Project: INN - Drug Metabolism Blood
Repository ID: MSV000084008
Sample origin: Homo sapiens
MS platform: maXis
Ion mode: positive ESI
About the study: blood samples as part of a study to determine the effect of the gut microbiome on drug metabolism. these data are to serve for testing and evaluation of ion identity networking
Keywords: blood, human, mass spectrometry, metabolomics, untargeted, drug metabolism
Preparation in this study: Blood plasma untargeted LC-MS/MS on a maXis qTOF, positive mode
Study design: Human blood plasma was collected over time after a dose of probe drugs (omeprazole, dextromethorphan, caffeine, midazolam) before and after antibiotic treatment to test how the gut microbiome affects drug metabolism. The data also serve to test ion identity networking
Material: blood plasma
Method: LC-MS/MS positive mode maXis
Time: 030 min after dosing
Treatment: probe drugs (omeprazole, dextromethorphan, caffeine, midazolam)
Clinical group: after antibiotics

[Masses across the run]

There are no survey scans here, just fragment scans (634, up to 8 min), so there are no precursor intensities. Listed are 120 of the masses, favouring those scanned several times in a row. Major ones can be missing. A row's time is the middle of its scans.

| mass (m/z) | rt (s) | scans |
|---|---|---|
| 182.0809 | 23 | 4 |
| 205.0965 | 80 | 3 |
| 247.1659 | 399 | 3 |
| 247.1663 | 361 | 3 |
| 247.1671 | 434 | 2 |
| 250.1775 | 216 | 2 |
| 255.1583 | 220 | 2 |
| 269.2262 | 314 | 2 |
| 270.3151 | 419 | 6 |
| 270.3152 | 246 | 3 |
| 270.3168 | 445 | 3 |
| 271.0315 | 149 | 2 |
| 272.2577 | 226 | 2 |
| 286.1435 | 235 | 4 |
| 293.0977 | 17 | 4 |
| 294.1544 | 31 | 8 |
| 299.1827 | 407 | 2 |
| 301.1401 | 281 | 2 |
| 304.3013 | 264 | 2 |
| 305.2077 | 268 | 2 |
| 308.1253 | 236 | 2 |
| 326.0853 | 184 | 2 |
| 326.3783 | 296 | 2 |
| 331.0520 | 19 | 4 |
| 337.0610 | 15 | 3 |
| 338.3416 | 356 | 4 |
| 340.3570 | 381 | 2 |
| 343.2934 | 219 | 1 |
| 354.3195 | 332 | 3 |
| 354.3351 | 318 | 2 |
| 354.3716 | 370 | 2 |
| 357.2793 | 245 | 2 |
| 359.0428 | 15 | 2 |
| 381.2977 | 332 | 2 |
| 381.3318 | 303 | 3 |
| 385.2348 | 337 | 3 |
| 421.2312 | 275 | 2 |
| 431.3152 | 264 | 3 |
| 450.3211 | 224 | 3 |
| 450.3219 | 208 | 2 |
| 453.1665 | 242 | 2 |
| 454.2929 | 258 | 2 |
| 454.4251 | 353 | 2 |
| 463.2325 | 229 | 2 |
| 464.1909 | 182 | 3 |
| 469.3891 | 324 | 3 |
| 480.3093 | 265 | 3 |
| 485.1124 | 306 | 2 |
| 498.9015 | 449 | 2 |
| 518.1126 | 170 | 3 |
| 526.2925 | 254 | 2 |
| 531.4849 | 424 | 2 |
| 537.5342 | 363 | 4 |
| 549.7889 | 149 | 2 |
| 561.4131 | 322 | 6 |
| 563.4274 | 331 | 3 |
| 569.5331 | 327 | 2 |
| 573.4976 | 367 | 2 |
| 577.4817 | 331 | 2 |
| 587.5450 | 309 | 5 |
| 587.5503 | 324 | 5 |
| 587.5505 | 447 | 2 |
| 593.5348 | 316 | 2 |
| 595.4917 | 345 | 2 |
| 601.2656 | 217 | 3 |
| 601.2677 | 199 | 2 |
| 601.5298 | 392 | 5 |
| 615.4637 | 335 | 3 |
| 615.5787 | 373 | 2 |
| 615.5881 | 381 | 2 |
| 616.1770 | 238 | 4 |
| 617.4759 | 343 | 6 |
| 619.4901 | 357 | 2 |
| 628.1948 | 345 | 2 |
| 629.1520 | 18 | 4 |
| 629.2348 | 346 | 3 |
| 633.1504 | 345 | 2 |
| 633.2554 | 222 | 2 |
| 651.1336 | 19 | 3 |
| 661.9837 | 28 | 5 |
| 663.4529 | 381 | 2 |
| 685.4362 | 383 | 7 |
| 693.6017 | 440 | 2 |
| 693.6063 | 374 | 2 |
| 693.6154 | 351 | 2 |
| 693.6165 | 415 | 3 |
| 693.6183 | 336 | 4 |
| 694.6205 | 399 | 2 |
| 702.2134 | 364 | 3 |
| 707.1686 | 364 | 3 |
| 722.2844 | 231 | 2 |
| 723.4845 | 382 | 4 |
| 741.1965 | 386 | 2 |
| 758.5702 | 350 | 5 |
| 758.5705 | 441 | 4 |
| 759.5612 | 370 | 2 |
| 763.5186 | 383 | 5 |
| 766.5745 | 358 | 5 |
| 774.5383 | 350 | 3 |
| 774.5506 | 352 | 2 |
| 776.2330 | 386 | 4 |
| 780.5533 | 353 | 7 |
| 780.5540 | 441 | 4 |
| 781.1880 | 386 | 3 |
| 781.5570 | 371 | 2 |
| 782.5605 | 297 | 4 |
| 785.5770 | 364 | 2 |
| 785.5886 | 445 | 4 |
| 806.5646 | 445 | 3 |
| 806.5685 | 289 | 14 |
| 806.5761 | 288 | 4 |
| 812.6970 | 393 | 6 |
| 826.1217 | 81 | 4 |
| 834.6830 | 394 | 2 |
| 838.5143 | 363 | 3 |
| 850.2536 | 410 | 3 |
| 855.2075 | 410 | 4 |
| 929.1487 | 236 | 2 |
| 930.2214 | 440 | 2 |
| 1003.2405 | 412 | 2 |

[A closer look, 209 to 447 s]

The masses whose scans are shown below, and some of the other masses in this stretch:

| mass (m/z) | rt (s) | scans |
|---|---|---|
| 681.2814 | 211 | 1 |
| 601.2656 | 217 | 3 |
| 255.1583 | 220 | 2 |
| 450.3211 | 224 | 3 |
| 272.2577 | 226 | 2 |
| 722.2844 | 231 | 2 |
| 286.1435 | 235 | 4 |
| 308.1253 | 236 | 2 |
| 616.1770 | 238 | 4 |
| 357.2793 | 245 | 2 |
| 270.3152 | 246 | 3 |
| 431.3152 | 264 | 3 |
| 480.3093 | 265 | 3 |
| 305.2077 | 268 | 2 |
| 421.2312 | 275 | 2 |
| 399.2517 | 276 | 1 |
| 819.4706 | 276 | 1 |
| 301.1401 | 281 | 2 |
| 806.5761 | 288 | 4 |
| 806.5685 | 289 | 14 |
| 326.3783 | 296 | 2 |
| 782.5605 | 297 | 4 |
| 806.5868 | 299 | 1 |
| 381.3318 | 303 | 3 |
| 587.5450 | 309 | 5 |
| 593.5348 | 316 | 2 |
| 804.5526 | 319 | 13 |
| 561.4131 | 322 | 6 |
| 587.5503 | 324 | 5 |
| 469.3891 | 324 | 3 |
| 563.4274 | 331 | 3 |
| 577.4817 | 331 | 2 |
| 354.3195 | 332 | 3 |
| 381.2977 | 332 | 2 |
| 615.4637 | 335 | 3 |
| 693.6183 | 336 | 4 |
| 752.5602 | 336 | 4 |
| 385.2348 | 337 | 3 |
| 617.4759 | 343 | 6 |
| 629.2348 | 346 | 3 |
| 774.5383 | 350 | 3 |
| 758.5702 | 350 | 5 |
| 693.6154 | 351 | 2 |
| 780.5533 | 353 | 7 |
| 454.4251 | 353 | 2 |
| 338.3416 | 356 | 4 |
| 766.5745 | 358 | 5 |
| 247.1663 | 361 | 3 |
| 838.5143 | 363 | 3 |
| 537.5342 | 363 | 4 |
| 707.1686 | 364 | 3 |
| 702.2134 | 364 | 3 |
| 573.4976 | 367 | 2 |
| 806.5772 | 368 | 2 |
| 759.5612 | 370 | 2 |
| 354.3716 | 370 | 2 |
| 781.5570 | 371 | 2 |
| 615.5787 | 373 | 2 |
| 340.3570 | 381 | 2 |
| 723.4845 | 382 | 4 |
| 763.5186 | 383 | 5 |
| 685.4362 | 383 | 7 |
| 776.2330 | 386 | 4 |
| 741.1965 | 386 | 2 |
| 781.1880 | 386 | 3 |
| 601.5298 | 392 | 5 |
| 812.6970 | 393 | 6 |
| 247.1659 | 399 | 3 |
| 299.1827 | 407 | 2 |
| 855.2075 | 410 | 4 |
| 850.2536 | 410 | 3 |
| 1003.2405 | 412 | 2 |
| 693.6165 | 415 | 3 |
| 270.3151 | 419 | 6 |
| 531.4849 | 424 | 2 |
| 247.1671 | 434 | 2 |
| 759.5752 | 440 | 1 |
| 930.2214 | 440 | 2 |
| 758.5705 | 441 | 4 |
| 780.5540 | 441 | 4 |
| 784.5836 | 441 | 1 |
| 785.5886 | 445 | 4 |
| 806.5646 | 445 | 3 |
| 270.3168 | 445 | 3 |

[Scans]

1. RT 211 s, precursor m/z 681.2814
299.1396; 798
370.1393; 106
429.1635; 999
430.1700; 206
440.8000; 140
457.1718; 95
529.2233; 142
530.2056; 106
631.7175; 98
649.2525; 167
Neutral losses: CH4O to 649.2525.

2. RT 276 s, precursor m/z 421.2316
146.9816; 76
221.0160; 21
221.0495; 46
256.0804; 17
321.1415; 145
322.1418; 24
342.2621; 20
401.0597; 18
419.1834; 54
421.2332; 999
Tentatively Tri(butoxyethyl)phosphate, CCCCOCCOP(=O)(OCCOCCCC)OCCOCCCC (C18H39O7P, [M+Na]+).

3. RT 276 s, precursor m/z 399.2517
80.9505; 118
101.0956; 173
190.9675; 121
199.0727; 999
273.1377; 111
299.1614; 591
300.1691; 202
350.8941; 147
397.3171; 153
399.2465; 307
Comes out with scan 2, and the two masses fit one molecule, C18H39O7P, as [M+Na]+ there and [M+H]+ here. [M+H]+ of C18H39O7P; a weak lead is Tri(butoxyethyl)phosphate, CCCCOCCOP(=O)(OCCOCCCC)OCCOCCCC or something close to it. Likely class: Organic phosphoric acids and derivatives.
Structure candidates for C18H39O7P [M+H]+, most likely first: 0.59 Tri(butoxyethyl)phosphate, CCCCOCCOP(=O)(OCCOCCCC)OCCOCCCC; 0.09 tris[1-(2-methylpropoxy)ethyl] phosphate, CC(C)COC(C)OP(=O)(OC(C)OCC(C)C)OC(C)OCC(C)C; 0.32 other

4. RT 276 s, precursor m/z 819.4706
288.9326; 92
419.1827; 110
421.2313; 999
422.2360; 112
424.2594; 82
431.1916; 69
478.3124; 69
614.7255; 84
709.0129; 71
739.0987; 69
Comes out with scan 2, and the two masses fit one molecule, C18H39O7P, as [M+Na]+ there and [2M+Na]+ here. Tentatively Tri(butoxyethyl)phosphate, CCCCOCCOP(=O)(OCCOCCCC)OCCOCCCC (C18H39O7P, [2M+Na]+). This ion alone may not settle the call.

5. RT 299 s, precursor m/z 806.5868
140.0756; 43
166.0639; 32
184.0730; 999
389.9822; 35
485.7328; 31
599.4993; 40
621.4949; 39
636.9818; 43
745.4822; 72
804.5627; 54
Tentative composition C45H86KNO6P+. This ion alone may not settle the call.

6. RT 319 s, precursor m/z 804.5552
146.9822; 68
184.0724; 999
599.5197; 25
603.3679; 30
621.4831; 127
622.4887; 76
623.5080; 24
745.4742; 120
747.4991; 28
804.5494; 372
Lipid PC 38:7 (C46H78NO8P, [M+H]+); chains and positions are not fixed.

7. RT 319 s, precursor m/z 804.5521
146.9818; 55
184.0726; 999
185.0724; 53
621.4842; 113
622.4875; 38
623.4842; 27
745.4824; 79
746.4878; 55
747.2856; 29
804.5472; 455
Lipid PC 38:7 (C46H78NO8P, [M+H]+); chains and positions are not fixed.

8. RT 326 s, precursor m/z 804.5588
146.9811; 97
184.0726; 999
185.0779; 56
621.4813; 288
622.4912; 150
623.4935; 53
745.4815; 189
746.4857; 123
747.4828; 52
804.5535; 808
Lipid PC 38:7 (C46H78NO8P, [M+H]+); chains and positions are not fixed.

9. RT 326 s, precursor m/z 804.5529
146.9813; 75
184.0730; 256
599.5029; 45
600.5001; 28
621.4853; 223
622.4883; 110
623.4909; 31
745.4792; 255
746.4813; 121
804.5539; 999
The ion is C44H80NNaO8P+. Likely class: Glycerophospholipids.

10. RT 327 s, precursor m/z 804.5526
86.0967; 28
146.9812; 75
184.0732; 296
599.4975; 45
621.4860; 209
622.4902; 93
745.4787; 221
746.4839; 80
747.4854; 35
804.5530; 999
The ion is C44H80NNaO8P+. Likely class: Glycerophospholipids.

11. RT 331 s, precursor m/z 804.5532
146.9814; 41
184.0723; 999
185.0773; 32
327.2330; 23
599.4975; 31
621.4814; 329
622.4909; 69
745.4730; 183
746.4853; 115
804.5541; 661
The ion is C44H80NNaO8P+. Likely class: Glycerophospholipids.

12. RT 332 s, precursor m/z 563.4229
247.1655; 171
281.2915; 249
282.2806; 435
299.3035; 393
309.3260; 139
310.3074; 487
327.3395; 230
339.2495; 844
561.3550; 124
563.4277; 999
Tentative composition C32H60NaO6+. A better scan would help confirm this.

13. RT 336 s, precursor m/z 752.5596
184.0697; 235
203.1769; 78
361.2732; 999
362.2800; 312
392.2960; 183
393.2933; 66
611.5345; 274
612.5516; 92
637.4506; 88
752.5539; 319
The ion is C43H79NO7P+. Likely class: Glycerophospholipids.

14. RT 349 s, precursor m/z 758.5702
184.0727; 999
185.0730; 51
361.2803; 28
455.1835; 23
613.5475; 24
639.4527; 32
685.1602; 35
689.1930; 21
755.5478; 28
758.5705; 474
PC 34:2, C42H80NO8P, [M+H]+; phosphatidylcholine by its class-specific fragments. Sum composition; the individual chains are not resolved.

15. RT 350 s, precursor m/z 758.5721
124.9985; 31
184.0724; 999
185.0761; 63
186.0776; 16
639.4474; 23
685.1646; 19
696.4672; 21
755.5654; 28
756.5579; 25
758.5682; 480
phosphatidylcholine; PC 34:2; C42H80NO8P; [M+H]+.

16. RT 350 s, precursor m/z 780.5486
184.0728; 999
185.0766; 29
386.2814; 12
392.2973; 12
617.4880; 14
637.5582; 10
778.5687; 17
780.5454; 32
Comes out with scan 14, and the two masses fit one molecule, C42H80NO8P, as [M+H]+ there and [M+Na]+ here. The ion is then C42H80NNaO8P+.

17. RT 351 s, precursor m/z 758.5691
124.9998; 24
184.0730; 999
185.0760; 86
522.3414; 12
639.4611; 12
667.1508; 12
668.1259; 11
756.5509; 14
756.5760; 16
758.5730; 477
phosphatidylcholine; PC 34:2; C42H80NO8P; [M+H]+. Only the total of carbons and double bonds is known.

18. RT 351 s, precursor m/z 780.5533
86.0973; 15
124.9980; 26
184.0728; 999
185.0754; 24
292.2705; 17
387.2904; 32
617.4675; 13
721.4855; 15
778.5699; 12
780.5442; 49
Elutes with scan 14, and the two masses fit one molecule, C42H80NO8P, as [M+H]+ there and [M+Na]+ here. That would make the ion C42H80NNaO8P+.

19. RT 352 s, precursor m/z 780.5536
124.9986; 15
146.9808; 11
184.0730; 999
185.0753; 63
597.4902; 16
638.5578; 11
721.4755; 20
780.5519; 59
Appears at about the same time as scan 14, and together they fit one molecule, C42H80NO8P, as [M+H]+ there and [M+Na]+ here. That would make the ion C42H80NNaO8P+.

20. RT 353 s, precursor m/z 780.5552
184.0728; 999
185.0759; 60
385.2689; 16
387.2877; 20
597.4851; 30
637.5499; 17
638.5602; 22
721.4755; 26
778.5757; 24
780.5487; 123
Comes out with scan 14, and together they fit one molecule, C42H80NO8P, as [M+H]+ there and [M+Na]+ here. The ion is then C42H80NNaO8P+.

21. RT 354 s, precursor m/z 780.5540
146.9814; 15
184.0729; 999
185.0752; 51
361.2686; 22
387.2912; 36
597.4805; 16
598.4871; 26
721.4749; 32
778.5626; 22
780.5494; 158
Appears at about the same time as scan 14, and the two masses fit one molecule, C42H80NO8P, as [M+H]+ there and [M+Na]+ here. The ion is then C42H80NNaO8P+.

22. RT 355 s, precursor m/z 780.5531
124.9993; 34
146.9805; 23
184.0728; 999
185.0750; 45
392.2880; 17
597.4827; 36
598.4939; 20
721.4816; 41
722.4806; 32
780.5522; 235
Appears at about the same time as scan 14, and together they fit one molecule, C42H80NO8P, as [M+H]+ there and [M+Na]+ here. The ion is then C42H80NNaO8P+.

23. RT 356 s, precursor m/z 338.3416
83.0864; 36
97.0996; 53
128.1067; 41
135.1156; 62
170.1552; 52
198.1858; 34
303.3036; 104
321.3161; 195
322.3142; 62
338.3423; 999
Lipid FA 22:1 amide (C22H43NO, [M+H]+); chains and positions are not fixed.

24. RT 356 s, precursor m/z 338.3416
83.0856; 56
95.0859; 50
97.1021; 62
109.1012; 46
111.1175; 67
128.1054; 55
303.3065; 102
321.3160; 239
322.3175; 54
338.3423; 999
C22H43NO, seen as [M+H]+: FA 22:1 amide. Double-bond position and branching are not determined. Belongs to fatty acid amide.

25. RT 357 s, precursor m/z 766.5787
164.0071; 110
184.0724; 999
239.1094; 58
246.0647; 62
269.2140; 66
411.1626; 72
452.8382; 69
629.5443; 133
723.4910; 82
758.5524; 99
ether phosphatidylcholine; PC O-36:5; C44H80NO7P; [M+H]+.

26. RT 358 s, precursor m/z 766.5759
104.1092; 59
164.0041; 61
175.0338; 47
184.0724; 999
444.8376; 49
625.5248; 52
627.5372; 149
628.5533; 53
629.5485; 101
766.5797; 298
Lipid: PC O-36:5 (C44H80NO7P, [M+H]+).

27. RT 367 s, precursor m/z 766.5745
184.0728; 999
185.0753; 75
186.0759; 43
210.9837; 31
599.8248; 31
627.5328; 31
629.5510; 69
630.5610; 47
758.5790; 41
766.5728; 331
Lipid: PC O-36:5 (C44H80NO7P, [M+H]+).

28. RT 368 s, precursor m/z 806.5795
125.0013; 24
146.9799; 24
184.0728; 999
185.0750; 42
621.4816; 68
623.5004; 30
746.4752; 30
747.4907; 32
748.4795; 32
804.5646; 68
Ion C46H81NO8P+, likely [M+H]+ of C46H80NO8P; structure open. Likely class: Glycerophospholipids.

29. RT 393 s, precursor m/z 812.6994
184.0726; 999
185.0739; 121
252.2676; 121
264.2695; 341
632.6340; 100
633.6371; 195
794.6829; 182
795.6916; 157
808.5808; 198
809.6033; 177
hexosylceramide; HexCer 18:1;O2/24:0; C48H93NO8; [M+H]+.

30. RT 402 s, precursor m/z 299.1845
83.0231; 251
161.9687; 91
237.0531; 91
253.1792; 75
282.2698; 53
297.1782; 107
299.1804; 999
Neutral losses: CH2O2 to 253.1792. By mass alone: 83.0231 C3H3N2O+.

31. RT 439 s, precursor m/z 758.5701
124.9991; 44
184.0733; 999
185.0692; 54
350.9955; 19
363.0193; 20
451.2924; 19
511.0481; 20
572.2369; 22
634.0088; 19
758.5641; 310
Level 3: PC 34:2 | C42H80NO8P | [M+H]+.

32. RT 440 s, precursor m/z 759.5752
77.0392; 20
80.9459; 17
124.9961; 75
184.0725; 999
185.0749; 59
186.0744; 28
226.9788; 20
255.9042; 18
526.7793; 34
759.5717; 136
Likely the lipid PC 34:2 (C42H80NO8P, [M+H]+). What was isolated is the M+1 isotope of that ion.

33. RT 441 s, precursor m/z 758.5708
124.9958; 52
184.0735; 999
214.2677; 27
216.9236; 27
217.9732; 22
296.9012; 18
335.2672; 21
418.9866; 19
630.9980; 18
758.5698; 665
phosphatidylcholine; PC 34:2; C42H80NO8P; [M+H]+.

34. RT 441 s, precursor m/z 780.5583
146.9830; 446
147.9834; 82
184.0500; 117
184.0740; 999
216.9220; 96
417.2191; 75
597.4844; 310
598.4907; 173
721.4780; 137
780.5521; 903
Comes out with scan 31, and together they fit one molecule, C42H80NO8P, as [M+H]+ there and [M+Na]+ here. The ion is then C42H80NNaO8P+.

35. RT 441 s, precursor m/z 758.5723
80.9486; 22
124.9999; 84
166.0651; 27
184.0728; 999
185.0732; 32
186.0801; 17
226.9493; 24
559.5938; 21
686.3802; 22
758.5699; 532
Lipid: PC 34:2 (C42H80NO8P, [M+H]+).

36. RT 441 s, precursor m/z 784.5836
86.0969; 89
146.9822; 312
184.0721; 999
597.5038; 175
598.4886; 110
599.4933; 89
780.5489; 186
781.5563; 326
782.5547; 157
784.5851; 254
Likely the lipid PC 36:3 (C44H82NO8P, [M+H]+).

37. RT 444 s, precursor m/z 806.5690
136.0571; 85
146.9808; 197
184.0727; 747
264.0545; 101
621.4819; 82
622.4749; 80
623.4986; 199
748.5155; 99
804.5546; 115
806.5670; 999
Comes out with scan 36, and together they fit one molecule, C44H82NO8P, as [M+H]+ there and [M+Na]+ here. The ion is then C44H82NNaO8P+.

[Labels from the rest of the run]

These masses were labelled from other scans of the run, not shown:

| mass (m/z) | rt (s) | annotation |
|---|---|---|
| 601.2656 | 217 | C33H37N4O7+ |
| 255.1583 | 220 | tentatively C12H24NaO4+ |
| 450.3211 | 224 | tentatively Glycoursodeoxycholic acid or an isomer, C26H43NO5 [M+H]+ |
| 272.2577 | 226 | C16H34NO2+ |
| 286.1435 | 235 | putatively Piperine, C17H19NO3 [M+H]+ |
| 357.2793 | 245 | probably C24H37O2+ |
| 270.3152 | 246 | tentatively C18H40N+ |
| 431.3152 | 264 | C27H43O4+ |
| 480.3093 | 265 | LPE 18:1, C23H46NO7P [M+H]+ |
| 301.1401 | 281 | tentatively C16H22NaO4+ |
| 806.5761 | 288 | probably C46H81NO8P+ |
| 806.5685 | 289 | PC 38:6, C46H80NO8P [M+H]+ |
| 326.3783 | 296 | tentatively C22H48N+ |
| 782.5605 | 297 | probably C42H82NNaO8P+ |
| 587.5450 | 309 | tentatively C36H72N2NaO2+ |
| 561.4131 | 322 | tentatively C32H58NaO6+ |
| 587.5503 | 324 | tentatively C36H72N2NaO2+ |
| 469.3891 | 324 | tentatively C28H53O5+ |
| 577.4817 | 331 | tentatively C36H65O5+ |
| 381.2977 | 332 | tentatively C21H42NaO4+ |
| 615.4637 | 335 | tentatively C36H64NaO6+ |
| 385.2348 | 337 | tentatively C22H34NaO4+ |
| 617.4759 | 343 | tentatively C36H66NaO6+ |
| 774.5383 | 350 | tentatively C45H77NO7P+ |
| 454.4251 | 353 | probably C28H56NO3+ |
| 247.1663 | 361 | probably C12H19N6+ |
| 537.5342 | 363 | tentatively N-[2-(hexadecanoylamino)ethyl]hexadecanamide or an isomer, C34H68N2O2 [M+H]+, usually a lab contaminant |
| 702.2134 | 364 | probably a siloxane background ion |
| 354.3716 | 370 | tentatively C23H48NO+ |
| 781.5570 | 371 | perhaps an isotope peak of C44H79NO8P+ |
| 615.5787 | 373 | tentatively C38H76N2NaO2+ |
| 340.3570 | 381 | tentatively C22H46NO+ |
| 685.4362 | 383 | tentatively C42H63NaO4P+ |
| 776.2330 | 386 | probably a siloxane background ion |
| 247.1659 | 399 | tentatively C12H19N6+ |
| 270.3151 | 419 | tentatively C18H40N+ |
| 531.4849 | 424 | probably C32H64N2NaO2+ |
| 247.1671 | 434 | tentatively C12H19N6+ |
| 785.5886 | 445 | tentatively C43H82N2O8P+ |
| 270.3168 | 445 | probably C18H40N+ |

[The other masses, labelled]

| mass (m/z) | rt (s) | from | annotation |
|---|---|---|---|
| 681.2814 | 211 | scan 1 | unlabelled |
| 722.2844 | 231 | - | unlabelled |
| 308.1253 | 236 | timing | probably [M+Na]+ of the molecule that gives 286.1435 (putatively Piperine) |
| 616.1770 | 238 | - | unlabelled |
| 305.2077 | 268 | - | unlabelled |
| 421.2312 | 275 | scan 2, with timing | probably [M+Na]+ of the molecule that gives 399.2517 (tentatively Tri(butoxyethyl)phosphate or an isomer), usually a lab contaminant |
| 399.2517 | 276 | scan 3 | tentatively Tri(butoxyethyl)phosphate or an isomer, C18H39O7P [M+H]+, usually a lab contaminant |
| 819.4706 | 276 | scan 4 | tentatively Tri(butoxyethyl)phosphate, C18H39O7P [2M+Na]+, usually a lab contaminant |
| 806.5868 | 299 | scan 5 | tentatively C45H86KNO6P+ |
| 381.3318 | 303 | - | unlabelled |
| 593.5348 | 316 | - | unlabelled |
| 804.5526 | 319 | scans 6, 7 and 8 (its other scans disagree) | PC 38:7, C46H78NO8P [M+H]+ |
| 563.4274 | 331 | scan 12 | tentatively C32H60NaO6+ |
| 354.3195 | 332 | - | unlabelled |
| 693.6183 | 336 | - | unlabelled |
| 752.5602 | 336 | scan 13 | C43H79NO7P+ |
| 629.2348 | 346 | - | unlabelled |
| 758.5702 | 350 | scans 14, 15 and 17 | PC 34:2, C42H80NO8P [M+H]+ |
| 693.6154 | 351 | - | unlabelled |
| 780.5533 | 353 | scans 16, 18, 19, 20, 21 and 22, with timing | probably [M+Na]+ of the molecule that gives 758.5702 (PC 34:2) |
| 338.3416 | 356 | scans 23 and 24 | FA 22:1 amide, C22H43NO [M+H]+, usually a lab contaminant |
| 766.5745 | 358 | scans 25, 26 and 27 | PC O-36:5, C44H80NO7P [M+H]+ |
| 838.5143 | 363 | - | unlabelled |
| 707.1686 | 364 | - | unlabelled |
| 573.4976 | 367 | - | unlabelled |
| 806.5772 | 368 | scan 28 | probably C46H80NO8P [M+H]+ |
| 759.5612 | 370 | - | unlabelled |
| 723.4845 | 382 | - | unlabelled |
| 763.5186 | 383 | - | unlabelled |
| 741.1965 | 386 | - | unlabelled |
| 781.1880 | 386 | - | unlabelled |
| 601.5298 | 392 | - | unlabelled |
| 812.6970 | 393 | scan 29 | HexCer 18:1;O2/24:0, C48H93NO8 [M+H]+ |
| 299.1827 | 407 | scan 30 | unlabelled |
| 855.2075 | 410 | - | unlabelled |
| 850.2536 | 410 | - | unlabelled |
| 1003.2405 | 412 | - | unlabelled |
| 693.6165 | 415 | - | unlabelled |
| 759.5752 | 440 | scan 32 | perhaps an isotope peak of C42H81NO8P+ |
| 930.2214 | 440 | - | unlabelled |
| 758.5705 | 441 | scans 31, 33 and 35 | PC 34:2, C42H80NO8P [M+H]+ |
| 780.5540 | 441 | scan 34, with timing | probably [M+Na]+ of the molecule that gives 758.5705 (PC 34:2) |
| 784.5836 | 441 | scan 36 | likely PC 36:3, C44H82NO8P [M+H]+ |
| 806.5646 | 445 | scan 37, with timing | probably [M+Na]+ of the molecule that gives 784.5836 (likely PC 36:3) |

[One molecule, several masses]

- At 235 s, 2 masses probably come from one molecule, putatively Piperine (C17H19NO3): 286.1435 [M+H]+ and 308.1253 [M+Na]+.
- At 276 s, 2 masses probably come from one molecule, tentatively Tri(butoxyethyl)phosphate or an isomer (C18H39O7P), usually a lab contaminant: 399.2517 [M+H]+ and 421.2312 [M+Na]+.
- At 350 s, 2 masses probably come from one molecule, PC 34:2 (C42H80NO8P): 758.5702 [M+H]+ and 780.5533 [M+Na]+.
- At 441 s, 2 masses probably come from one molecule, PC 34:2 (C42H80NO8P): 758.5705 [M+H]+ and 780.5540 [M+Na]+.
- At 441 s, 2 masses probably come from one molecule, likely PC 36:3 (C44H82NO8P): 784.5836 [M+H]+ and 806.5646 [M+Na]+.